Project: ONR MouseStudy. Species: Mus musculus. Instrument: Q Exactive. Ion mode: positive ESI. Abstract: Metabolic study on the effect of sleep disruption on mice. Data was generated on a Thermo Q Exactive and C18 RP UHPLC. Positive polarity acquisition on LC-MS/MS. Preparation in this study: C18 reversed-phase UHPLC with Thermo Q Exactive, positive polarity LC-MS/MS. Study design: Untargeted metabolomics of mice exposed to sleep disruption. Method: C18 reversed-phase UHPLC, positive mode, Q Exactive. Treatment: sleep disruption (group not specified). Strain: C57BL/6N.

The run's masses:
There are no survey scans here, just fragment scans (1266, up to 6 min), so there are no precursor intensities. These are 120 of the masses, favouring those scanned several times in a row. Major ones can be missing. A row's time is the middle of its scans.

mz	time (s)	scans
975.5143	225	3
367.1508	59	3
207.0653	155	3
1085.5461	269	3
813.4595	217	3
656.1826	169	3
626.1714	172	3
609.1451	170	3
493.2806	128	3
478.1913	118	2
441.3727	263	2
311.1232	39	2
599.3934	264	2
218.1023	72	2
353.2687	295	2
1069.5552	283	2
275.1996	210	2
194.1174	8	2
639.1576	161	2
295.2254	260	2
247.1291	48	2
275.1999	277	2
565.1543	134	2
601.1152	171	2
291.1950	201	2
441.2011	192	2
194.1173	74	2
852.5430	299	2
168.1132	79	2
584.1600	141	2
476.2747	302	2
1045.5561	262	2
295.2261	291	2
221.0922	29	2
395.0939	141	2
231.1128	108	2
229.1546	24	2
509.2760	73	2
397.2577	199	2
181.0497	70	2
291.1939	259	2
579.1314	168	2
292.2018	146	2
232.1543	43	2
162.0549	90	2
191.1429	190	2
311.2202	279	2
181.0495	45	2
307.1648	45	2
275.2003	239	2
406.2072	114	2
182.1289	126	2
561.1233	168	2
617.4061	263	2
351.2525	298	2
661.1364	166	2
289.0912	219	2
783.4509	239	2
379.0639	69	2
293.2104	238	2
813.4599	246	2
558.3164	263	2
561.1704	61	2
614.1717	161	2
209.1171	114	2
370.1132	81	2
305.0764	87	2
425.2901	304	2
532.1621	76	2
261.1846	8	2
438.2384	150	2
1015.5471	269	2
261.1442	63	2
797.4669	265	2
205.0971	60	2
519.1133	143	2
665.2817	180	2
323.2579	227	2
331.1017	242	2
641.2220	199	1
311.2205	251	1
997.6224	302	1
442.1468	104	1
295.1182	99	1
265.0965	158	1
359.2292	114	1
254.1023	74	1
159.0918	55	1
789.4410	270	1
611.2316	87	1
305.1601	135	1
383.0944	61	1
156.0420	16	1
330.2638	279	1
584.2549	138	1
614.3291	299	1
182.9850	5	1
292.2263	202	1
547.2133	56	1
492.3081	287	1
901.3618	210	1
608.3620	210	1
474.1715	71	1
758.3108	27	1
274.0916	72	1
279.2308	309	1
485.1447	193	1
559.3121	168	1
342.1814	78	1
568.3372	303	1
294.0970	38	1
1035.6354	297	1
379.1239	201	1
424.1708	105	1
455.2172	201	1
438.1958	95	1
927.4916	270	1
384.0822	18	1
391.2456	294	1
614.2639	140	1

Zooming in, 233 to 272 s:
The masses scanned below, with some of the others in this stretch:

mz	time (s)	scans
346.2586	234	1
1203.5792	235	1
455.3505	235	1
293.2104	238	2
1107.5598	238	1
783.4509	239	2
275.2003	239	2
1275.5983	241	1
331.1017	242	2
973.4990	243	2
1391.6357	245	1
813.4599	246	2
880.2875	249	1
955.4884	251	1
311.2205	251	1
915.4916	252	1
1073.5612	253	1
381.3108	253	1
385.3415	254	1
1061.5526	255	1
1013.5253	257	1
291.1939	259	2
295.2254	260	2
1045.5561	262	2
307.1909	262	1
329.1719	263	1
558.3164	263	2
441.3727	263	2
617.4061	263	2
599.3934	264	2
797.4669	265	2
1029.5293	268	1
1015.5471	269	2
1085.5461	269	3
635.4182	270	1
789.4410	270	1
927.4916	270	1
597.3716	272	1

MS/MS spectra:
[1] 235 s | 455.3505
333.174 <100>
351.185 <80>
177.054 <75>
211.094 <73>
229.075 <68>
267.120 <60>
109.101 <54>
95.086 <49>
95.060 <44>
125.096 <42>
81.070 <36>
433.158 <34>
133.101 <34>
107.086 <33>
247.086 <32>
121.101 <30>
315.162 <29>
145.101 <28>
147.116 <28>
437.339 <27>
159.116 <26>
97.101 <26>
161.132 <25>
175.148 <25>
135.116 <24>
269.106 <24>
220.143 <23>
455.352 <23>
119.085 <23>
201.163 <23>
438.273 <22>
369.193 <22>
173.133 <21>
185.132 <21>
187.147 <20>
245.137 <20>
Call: The ion is C30H47O3+. (p = 0.97).
Annotated peaks:
- 455.352 = C30H47O3+ (precursor)
- 437.339 = C30H45O2+ (H2O lost)
- 201.163 = C15H21+
- 187.147 = C14H19+
- 185.132 = C14H17+
- 177.054 = C10H9O3+
- 175.148 = C13H19+
- 173.133 = C13H17+
- 161.132 = C12H17+
- 159.116 = C12H15+
- 147.116 = C11H15+
- 145.101 = C11H13+
- 135.116 = C10H15+
- 133.101 = C10H13+
- 125.096 = C8H13O+
- 121.101 = C9H13+
- 119.085 = C9H11+
- 109.101 = C8H13+
- 107.086 = C8H11+
- 97.101 = C7H13+
- 95.086 = C7H11+
- 81.070 = C6H9+

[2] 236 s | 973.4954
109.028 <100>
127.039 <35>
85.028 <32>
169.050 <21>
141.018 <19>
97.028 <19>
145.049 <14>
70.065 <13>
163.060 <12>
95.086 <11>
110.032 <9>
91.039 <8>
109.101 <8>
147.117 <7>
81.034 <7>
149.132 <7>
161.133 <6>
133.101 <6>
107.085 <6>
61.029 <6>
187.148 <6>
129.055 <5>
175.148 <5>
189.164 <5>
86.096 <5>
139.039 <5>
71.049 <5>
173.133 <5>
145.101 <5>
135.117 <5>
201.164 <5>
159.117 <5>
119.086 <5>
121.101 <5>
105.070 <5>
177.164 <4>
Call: Low-mass fragments fit 161.133 C12H17+, 149.132 C11H17+, 147.117 C11H15+, 133.101 C10H13+, 109.101 C8H13+, 107.085 C8H11+, 95.086 C7H11+, 91.039 C3H7O3+, 86.096 C5H12N+, 85.028 C4H5O2+, 71.049 C4H7O+, 70.065 C4H8N+, 61.029 C2H5O2+.

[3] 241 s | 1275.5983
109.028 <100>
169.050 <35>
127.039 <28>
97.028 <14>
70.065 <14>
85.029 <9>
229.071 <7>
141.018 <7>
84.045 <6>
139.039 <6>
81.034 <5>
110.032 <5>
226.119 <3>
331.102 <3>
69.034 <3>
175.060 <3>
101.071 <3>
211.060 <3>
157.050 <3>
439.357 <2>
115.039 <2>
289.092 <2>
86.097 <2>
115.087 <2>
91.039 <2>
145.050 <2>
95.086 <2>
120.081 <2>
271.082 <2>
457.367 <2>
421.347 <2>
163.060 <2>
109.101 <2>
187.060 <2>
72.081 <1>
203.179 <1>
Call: Low-mass fragments fit 85.029 C4H5O2+, 84.045 C4H6NO+, 70.065 C4H8N+.

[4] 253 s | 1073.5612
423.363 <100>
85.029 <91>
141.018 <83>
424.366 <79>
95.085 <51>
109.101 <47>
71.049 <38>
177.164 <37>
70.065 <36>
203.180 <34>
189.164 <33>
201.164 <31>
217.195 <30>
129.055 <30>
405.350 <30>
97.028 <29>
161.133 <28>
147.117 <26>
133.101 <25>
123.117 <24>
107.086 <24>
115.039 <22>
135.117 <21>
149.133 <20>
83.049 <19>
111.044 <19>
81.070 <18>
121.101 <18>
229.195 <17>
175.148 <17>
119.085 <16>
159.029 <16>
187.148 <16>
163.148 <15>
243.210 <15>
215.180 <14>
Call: Low-mass fragments fit 163.148 C12H19+, 161.133 C12H17+, 149.133 C11H17+, 147.117 C11H15+, 135.117 C10H15+, 133.101 C10H13+, 123.117 C9H15+, 121.101 C9H13+, 119.085 C9H11+, 115.039 C5H7O3+, 109.101 C8H13+, 107.086 C8H11+, 95.085 C7H11+, 85.029 C4H5O2+, 83.049 C5H7O+, 81.070 C6H9+, 71.049 C4H7O+, 70.065 C4H8N+. Commonly read as 70.065 (proline immonium), though other structures fit.

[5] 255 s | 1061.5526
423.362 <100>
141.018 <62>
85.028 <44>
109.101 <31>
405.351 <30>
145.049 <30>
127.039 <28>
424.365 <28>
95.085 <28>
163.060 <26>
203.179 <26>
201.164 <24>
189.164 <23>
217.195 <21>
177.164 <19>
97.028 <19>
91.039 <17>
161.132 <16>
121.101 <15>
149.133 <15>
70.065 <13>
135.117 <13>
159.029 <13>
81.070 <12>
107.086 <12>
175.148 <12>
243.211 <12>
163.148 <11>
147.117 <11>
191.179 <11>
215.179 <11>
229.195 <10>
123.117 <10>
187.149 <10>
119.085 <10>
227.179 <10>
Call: Low-mass fragments fit 163.148 C12H19+, 161.132 C12H17+, 149.133 C11H17+, 147.117 C11H15+, 135.117 C10H15+, 123.117 C9H15+, 121.101 C9H13+, 119.085 C9H11+, 109.101 C8H13+, 107.086 C8H11+, 95.085 C7H11+, 91.039 C3H7O3+, 85.028 C4H5O2+, 81.070 C6H9+, 70.065 C4H8N+.

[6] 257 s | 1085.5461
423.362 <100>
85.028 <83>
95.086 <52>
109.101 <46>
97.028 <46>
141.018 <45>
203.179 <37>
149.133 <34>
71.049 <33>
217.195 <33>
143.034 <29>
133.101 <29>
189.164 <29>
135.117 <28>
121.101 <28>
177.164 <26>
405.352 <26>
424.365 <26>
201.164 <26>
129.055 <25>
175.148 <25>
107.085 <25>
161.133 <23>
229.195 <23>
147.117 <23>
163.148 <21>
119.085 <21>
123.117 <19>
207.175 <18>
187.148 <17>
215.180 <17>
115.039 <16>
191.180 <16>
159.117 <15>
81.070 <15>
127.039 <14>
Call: Low-mass fragments fit 163.148 C12H19+, 161.133 C12H17+, 159.117 C12H15+, 149.133 C11H17+, 147.117 C11H15+, 135.117 C10H15+, 133.101 C10H13+, 123.117 C9H15+, 121.101 C9H13+, 119.085 C9H11+, 115.039 C5H7O3+, 109.101 C8H13+, 107.085 C8H11+, 95.086 C7H11+, 85.028 C4H5O2+, 81.070 C6H9+, 71.049 C4H7O+.

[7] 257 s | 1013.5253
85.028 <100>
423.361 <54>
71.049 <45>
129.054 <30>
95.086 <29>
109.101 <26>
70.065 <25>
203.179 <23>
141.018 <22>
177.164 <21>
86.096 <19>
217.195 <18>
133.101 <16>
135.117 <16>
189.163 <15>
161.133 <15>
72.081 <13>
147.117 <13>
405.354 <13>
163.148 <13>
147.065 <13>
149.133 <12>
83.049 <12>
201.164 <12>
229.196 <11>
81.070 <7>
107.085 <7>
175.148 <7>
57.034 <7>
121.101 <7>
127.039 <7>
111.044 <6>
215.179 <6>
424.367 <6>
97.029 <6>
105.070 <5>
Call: Low-mass fragments fit 163.148 C12H19+, 161.133 C12H17+, 149.133 C11H17+, 147.117 C11H15+, 135.117 C10H15+, 133.101 C10H13+, 121.101 C9H13+, 109.101 C8H13+, 107.085 C8H11+, 105.070 C8H9+, 95.086 C7H11+, 86.096 C5H12N+, 85.028 C4H5O2+, 81.070 C6H9+, 72.081 C4H10N+, 71.049 C4H7O+, 70.065 C4H8N+, 57.034 C3H5O+. Commonly read as 86.096 (leucine or isoleucine immonium), 70.065 (proline immonium), though other structures fit.

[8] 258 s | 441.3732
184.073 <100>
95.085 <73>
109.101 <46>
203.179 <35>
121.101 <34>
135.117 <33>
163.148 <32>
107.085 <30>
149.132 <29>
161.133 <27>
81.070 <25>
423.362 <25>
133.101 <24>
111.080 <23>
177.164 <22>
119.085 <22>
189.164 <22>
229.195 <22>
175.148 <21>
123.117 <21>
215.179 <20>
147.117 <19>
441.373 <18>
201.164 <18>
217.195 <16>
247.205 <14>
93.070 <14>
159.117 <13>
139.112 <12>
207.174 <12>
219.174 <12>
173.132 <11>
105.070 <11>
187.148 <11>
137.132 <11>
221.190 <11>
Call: Precursor loses H2O to 423.362. Low-mass fragments fit 173.132 C13H17+, 163.148 C12H19+, 161.133 C12H17+, 159.117 C12H15+, 149.132 C11H17+, 147.117 C11H15+, 137.132 C10H17+, 135.117 C10H15+, 133.101 C10H13+, 123.117 C9H15+, 121.101 C9H13+, 119.085 C9H11+, 109.101 C8H13+, 107.085 C8H11+, 105.070 C8H9+, 95.085 C7H11+, 93.070 C7H9+, 81.070 C6H9+.

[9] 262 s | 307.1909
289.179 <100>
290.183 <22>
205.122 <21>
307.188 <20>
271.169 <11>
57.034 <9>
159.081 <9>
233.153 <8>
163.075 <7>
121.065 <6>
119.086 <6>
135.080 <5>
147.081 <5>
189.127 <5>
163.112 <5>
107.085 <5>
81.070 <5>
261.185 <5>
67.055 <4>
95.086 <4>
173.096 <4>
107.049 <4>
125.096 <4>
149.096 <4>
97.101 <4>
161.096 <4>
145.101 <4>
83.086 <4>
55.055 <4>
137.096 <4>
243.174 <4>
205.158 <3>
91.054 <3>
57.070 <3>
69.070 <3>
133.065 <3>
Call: A weak lead: FA 18:5;O2, C18H26O4, [M+H]+. (p = 0.55).
Annotated peaks:
- 307.188 = C18H27O4+ (precursor)
- 289.179 = C18H25O3+ (H2O lost)
- 271.169 = C18H23O2+ (2 H2O lost)
- 261.185 = C17H25O2+ (CH2O2 lost)
- 233.153 = C15H21O2+ (C3H6O2 lost)
- 205.122 = C13H17O2+
- 189.127 = C13H17O+
- 173.096 = C12H13O+
- 163.112 = C11H15O+
- 163.075 = C10H11O2+
- 159.081 = C11H11O+
- 147.081 = C10H11O+
- 135.080 = C9H11O+
- 121.065 = C8H9O+
- 119.086 = C9H11+
- 107.085 = C8H11+
- 95.086 = C7H11+
- 81.070 = C6H9+
- 67.055 = C5H7+
- 57.034 = C3H5O+

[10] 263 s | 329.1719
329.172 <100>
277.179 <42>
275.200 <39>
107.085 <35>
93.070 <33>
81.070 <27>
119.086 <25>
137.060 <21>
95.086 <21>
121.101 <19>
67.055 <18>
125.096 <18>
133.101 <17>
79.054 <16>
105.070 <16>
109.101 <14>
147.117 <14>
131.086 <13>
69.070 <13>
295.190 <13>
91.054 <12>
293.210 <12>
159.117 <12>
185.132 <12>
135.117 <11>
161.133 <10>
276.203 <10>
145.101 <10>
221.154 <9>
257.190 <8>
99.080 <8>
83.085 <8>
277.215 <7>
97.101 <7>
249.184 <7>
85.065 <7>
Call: Comes out with scan 9, and together they fit one molecule, C18H26O4, as [M+H]+ there and [M+Na]+ here. That would make the ion C18H26NaO4+.
Annotated peaks:
- 329.172 = C18H26NaO4+ (precursor)
- 277.179 = C17H25O3+ (CHNaO lost)
- 249.184 = C16H25O2+ (C2HNaO2 lost)
- 221.154 = C14H21O2+
- 185.132 = C14H17+
- 161.133 = C12H17+
- 159.117 = C12H15+
- 147.117 = C11H15+
- 145.101 = C11H13+
- 137.060 = C8H9O2+
- 135.117 = C10H15+
- 133.101 = C10H13+
- 131.086 = C10H11+
- 125.096 = C8H13O+
- 121.101 = C9H13+
- 119.086 = C9H11+
- 109.101 = C8H13+
- 107.085 = C8H11+
- 105.070 = C8H9+
- 99.080 = C6H11O+
- 97.101 = C7H13+
- 95.086 = C7H11+
- 93.070 = C7H9+
- 91.054 = C7H7+
- 85.065 = C5H9O+
- 83.085 = C6H11+
- 81.070 = C6H9+
- 79.054 = C6H7+
- 69.070 = C5H9+
- 67.055 = C5H7+

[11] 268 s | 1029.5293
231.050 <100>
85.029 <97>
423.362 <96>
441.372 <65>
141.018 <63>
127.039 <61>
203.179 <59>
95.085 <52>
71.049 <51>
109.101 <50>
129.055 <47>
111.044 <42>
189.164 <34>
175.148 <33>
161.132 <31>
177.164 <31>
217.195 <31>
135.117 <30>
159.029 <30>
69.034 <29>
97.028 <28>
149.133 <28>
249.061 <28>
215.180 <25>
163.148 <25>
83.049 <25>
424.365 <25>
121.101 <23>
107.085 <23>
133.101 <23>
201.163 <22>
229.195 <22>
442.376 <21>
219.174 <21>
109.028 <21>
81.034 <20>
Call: Tentatively Pisumsaponin I, CC1OC(OC2C(OC3C(OC4CCC5(C)C(CCC6(C)C5CC=C5C7CC(C)(C)CC(OC(=O)CC(=O)O)C7(C)CCC56C)C4(C)CO)OC(C(=O)O)C(O)C3O)OC(CO)C(O)C2O)C(O)C(O)C1O or a related isomer (C51H80O21, [M+H]+). (p = 0.68).
Annotated peaks:
- 441.372 = C30H49O2+
- 423.362 = C30H47O+
- 249.061 = C9H13O8+
- 231.050 = C9H11O7+
- 229.195 = C17H25+
- 219.174 = C15H23O+
- 217.195 = C16H25+
- 215.180 = C16H23+
- 203.179 = C15H23+
- 201.163 = C15H21+
- 189.164 = C14H21+
- 177.164 = C13H21+
- 175.148 = C13H19+
- 163.148 = C12H19+
- 161.132 = C12H17+
- 159.029 = C6H7O5+
- 149.133 = C11H17+
- 141.018 = C6H5O4+
- 135.117 = C10H15+
- 133.101 = C10H13+
- 129.055 = C6H9O3+
- 127.039 = C6H7O3+
- 121.101 = C9H13+
- 111.044 = C6H7O2+
- 109.101 = C8H13+
- 109.028 = C6H5O2+
- 107.085 = C8H11+
- 97.028 = C5H5O2+
- 95.085 = C7H11+
- 85.029 = C4H5O2+
- 83.049 = C5H7O+
- 81.034 = C5H5O+
- 71.049 = C4H7O+
- 69.034 = C4H5O+

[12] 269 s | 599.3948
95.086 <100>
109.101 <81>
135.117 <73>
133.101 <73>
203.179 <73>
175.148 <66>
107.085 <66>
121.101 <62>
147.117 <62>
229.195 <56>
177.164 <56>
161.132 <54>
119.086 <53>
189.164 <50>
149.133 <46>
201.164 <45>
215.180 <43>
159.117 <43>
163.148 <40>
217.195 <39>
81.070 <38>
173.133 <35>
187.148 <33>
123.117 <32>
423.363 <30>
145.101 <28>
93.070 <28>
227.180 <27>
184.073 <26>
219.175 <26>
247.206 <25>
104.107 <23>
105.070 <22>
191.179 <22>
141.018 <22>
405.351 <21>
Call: Tentatively soyasapogenol B 3-O-beta-glucuronide, CC1(C)CC(O)C2(C)CCC3(C)C(=CCC4C5(C)CCC(OC6OC(C(=O)O)C(O)C(O)C6O)C(C)(CO)C5CCC43C)C2C1 or a related isomer (C36H58O9, [M+H-2H2O]+). (p = 0.50).
Annotated peaks:
- 423.363 = C30H47O+
- 405.351 = C30H45+
- 247.206 = C17H27O+
- 229.195 = C17H25+
- 227.180 = C17H23+
- 219.175 = C15H23O+
- 217.195 = C16H25+
- 215.180 = C16H23+
- 203.179 = C15H23+
- 201.164 = C15H21+
- 191.179 = C14H23+
- 189.164 = C14H21+
- 187.148 = C14H19+
- 177.164 = C13H21+
- 175.148 = C13H19+
- 173.133 = C13H17+
- 163.148 = C12H19+
- 161.132 = C12H17+
- 159.117 = C12H15+
- 149.133 = C11H17+
- 147.117 = C11H15+
- 145.101 = C11H13+
- 141.018 = C6H5O4+
- 135.117 = C10H15+
- 133.101 = C10H13+
- 123.117 = C9H15+
- 121.101 = C9H13+
- 119.086 = C9H11+
- 109.101 = C8H13+
- 107.085 = C8H11+
- 105.070 = C8H9+
- 95.086 = C7H11+
- 93.070 = C7H9+
- 81.070 = C6H9+
Structure candidates for C36H58O9 [M+H-2H2O]+, most likely first:
- soyasapogenol B 3-O-beta-glucuronide, CC1(C)CC(O)C2(C)CCC3(C)C(=CCC4C5(C)CCC(OC6OC(C(=O)O)C(O)C(O)C6O)C(C)(CO)C5CCC43C)C2C1 24%
- not listed 76%

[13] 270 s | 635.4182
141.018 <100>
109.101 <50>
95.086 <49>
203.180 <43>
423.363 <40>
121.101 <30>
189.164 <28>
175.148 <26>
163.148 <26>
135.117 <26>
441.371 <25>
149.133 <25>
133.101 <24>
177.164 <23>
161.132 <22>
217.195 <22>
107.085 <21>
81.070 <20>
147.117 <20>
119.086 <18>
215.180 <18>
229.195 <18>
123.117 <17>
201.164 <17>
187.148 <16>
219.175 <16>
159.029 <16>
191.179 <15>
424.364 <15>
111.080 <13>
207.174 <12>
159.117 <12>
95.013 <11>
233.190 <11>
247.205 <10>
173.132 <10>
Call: Ion C36H59O9+, likely [M+H]+ of C36H58O9; structure open. (p = 0.89).
Annotated peaks:
- 441.371 = C30H49O2+
- 423.363 = C30H47O+
- 247.205 = C17H27O+
- 233.190 = C16H25O+
- 229.195 = C17H25+
- 219.175 = C15H23O+
- 217.195 = C16H25+
- 215.180 = C16H23+
- 207.174 = C14H23O+
- 203.180 = C15H23+
- 201.164 = C15H21+
- 191.179 = C14H23+
- 189.164 = C14H21+
- 187.148 = C14H19+
- 177.164 = C13H21+
- 175.148 = C13H19+
- 173.132 = C13H17+
- 163.148 = C12H19+
- 161.132 = C12H17+
- 159.117 = C12H15+
- 159.029 = C6H7O5+
- 149.133 = C11H17+
- 147.117 = C11H15+
- 141.018 = C6H5O4+
- 135.117 = C10H15+
- 133.101 = C10H13+
- 123.117 = C9H15+
- 121.101 = C9H13+
- 119.086 = C9H11+
- 111.080 = C7H11O+
- 109.101 = C8H13+
- 107.085 = C8H11+
- 95.086 = C7H11+
- 95.013 = C5H3O2+
- 81.070 = C6H9+
Structure candidates for C36H58O9 [M+H]+, most likely first:
- soyasapogenol B 3-O-beta-glucuronide, CC1(C)CC(O)C2(C)CCC3(C)C(=CCC4C5(C)CCC(OC6OC(C(=O)O)C(O)C(O)C6O)C(C)(CO)C5CCC43C)C2C1 17%
- not listed 83%

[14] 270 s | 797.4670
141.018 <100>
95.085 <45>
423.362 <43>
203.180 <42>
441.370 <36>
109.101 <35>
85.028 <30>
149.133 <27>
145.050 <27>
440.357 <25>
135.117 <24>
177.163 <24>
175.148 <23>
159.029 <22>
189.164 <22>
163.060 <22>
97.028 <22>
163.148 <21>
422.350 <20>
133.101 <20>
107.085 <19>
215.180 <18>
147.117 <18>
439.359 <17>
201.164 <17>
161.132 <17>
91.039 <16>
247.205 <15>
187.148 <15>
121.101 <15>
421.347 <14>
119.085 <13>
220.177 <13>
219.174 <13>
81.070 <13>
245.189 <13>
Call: Tentatively Soyasaponin III, CC1(C)CC(O)C2(C)CCC3(C)C(=CCC4C5(C)CCC(OC6OC(C(=O)O)C(O)C(O)C6OC6OC(CO)C(O)C(O)C6O)C(C)(CO)C5CCC43C)C2C1 or a related isomer (C42H68O14, [M+H]+). (p = 0.52).
Annotated peaks:
- 441.370 = C30H49O2+
- 439.359 = C30H47O2+
- 423.362 = C30H47O+
- 421.347 = C30H45O+
- 247.205 = C17H27O+
- 245.189 = C17H25O+
- 219.174 = C15H23O+
- 215.180 = C16H23+
- 203.180 = C15H23+
- 201.164 = C15H21+
- 189.164 = C14H21+
- 187.148 = C14H19+
- 177.163 = C13H21+
- 175.148 = C13H19+
- 163.148 = C12H19+
- 163.060 = C6H11O5+
- 161.132 = C12H17+
- 159.029 = C6H7O5+
- 149.133 = C11H17+
- 147.117 = C11H15+
- 145.050 = C6H9O4+
- 141.018 = C6H5O4+
- 135.117 = C10H15+
- 133.101 = C10H13+
- 121.101 = C9H13+
- 119.085 = C9H11+
- 109.101 = C8H13+
- 107.085 = C8H11+
- 97.028 = C5H5O2+
- 95.085 = C7H11+
- 91.039 = C3H7O3+
- 85.028 = C4H5O2+
- 81.070 = C6H9+
Structure candidates for C42H68O14 [M+H]+, most likely first:
- Soyasaponin III, CC1(C)CC(O)C2(C)CCC3(C)C(=CCC4C5(C)CCC(OC6OC(C(=O)O)C(O)C(O)C6OC6OC(CO)C(O)C(O)C6O)C(C)(CO)C5CCC43C)C2C1 29%
- not listed 71%

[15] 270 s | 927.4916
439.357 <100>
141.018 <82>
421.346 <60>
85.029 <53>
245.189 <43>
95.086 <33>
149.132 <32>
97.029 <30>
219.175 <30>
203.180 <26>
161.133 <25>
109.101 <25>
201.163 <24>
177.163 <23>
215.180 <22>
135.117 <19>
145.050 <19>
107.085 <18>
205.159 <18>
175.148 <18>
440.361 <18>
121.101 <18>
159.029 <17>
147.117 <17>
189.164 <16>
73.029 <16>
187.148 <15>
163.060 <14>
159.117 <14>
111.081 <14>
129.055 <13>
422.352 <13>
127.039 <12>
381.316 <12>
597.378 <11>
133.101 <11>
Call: Ion C47H75O18+, likely [M+H]+ of C47H74O18; structure open. (p = 0.88).
Annotated peaks:
- 597.378 = C36H53O7+
- 439.357 = C30H47O2+
- 421.346 = C30H45O+
- 381.316 = C27H41O+
- 245.189 = C17H25O+
- 219.175 = C15H23O+
- 215.180 = C16H23+
- 205.159 = C14H21O+
- 203.180 = C15H23+
- 201.163 = C15H21+
- 189.164 = C14H21+
- 187.148 = C14H19+
- 177.163 = C13H21+
- 175.148 = C13H19+
- 163.060 = C6H11O5+
- 161.133 = C12H17+
- 159.117 = C12H15+
- 159.029 = C6H7O5+
- 149.132 = C11H17+
- 147.117 = C11H15+
- 145.050 = C6H9O4+
- 141.018 = C6H5O4+
- 135.117 = C10H15+
- 133.101 = C10H13+
- 129.055 = C6H9O3+
- 127.039 = C6H7O3+
- 121.101 = C9H13+
- 111.081 = C7H11O+
- 109.101 = C8H13+
- 107.085 = C8H11+
- 97.029 = C5H5O2+
- 95.086 = C7H11+
- 85.029 = C4H5O2+
- 73.029 = C3H5O2+

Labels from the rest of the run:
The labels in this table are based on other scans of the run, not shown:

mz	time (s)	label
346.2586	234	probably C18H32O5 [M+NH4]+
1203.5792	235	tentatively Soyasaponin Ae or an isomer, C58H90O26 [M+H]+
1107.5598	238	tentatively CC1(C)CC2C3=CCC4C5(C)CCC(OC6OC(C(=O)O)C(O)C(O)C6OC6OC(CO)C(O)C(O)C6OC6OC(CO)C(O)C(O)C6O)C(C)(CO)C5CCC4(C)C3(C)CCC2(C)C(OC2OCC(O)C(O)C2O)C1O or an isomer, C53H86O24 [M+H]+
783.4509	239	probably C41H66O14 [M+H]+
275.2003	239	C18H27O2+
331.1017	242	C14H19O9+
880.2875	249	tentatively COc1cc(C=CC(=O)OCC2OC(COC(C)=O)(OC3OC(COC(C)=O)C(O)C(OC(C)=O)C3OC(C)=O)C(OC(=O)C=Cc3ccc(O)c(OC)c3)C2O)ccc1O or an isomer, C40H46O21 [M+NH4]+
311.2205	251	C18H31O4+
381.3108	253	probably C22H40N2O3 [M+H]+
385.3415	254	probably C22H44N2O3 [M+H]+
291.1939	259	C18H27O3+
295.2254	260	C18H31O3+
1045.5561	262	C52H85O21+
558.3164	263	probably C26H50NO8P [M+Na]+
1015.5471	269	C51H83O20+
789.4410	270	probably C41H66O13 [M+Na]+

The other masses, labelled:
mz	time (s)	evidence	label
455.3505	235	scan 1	C30H47O3+
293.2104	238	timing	probably [M+H-2H2O]+ of the molecule that gives 346.2586 (C18H32O5)
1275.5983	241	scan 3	unknown
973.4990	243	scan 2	unknown
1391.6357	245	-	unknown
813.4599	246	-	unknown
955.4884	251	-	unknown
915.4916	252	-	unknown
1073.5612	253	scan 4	unknown
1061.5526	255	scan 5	unknown
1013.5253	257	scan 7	unknown
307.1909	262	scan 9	tentatively FA 18:5;O2, C18H26O4 [M+H]+
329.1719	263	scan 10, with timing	probably [M+Na]+ of the molecule that gives 307.1909 (tentatively FA 18:5;O2)
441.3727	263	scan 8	unknown
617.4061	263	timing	probably [M+H-H2O]+ of the molecule that gives 599.3934 (tentatively soyasapogenol B 3-O-beta-glucuronide or an isomer)
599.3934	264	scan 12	tentatively soyasapogenol B 3-O-beta-glucuronide or an isomer, C36H58O9 [M+H-2H2O]+
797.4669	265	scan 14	tentatively Soyasaponin III or an isomer, C42H68O14 [M+H]+
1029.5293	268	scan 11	tentatively Pisumsaponin I or an isomer, C51H80O21 [M+H]+
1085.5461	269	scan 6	unknown
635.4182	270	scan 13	probably C36H58O9 [M+H]+
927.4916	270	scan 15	probably C47H74O18 [M+H]+
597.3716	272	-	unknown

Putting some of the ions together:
- At 234 s, 2 masses probably come from one molecule, C18H32O5: 346.2586 [M+NH4]+ and 293.2104 [M+H-2H2O]+.
- At 262 s, 2 masses probably come from one molecule, tentatively FA 18:5;O2 (C18H26O4): 307.1909 [M+H]+ and 329.1719 [M+Na]+.
- At 264 s, 2 masses probably come from one molecule, tentatively soyasapogenol B 3-O-beta-glucuronide or an isomer (C36H58O9): 599.3934 [M+H-2H2O]+ and 617.4061 [M+H-H2O]+.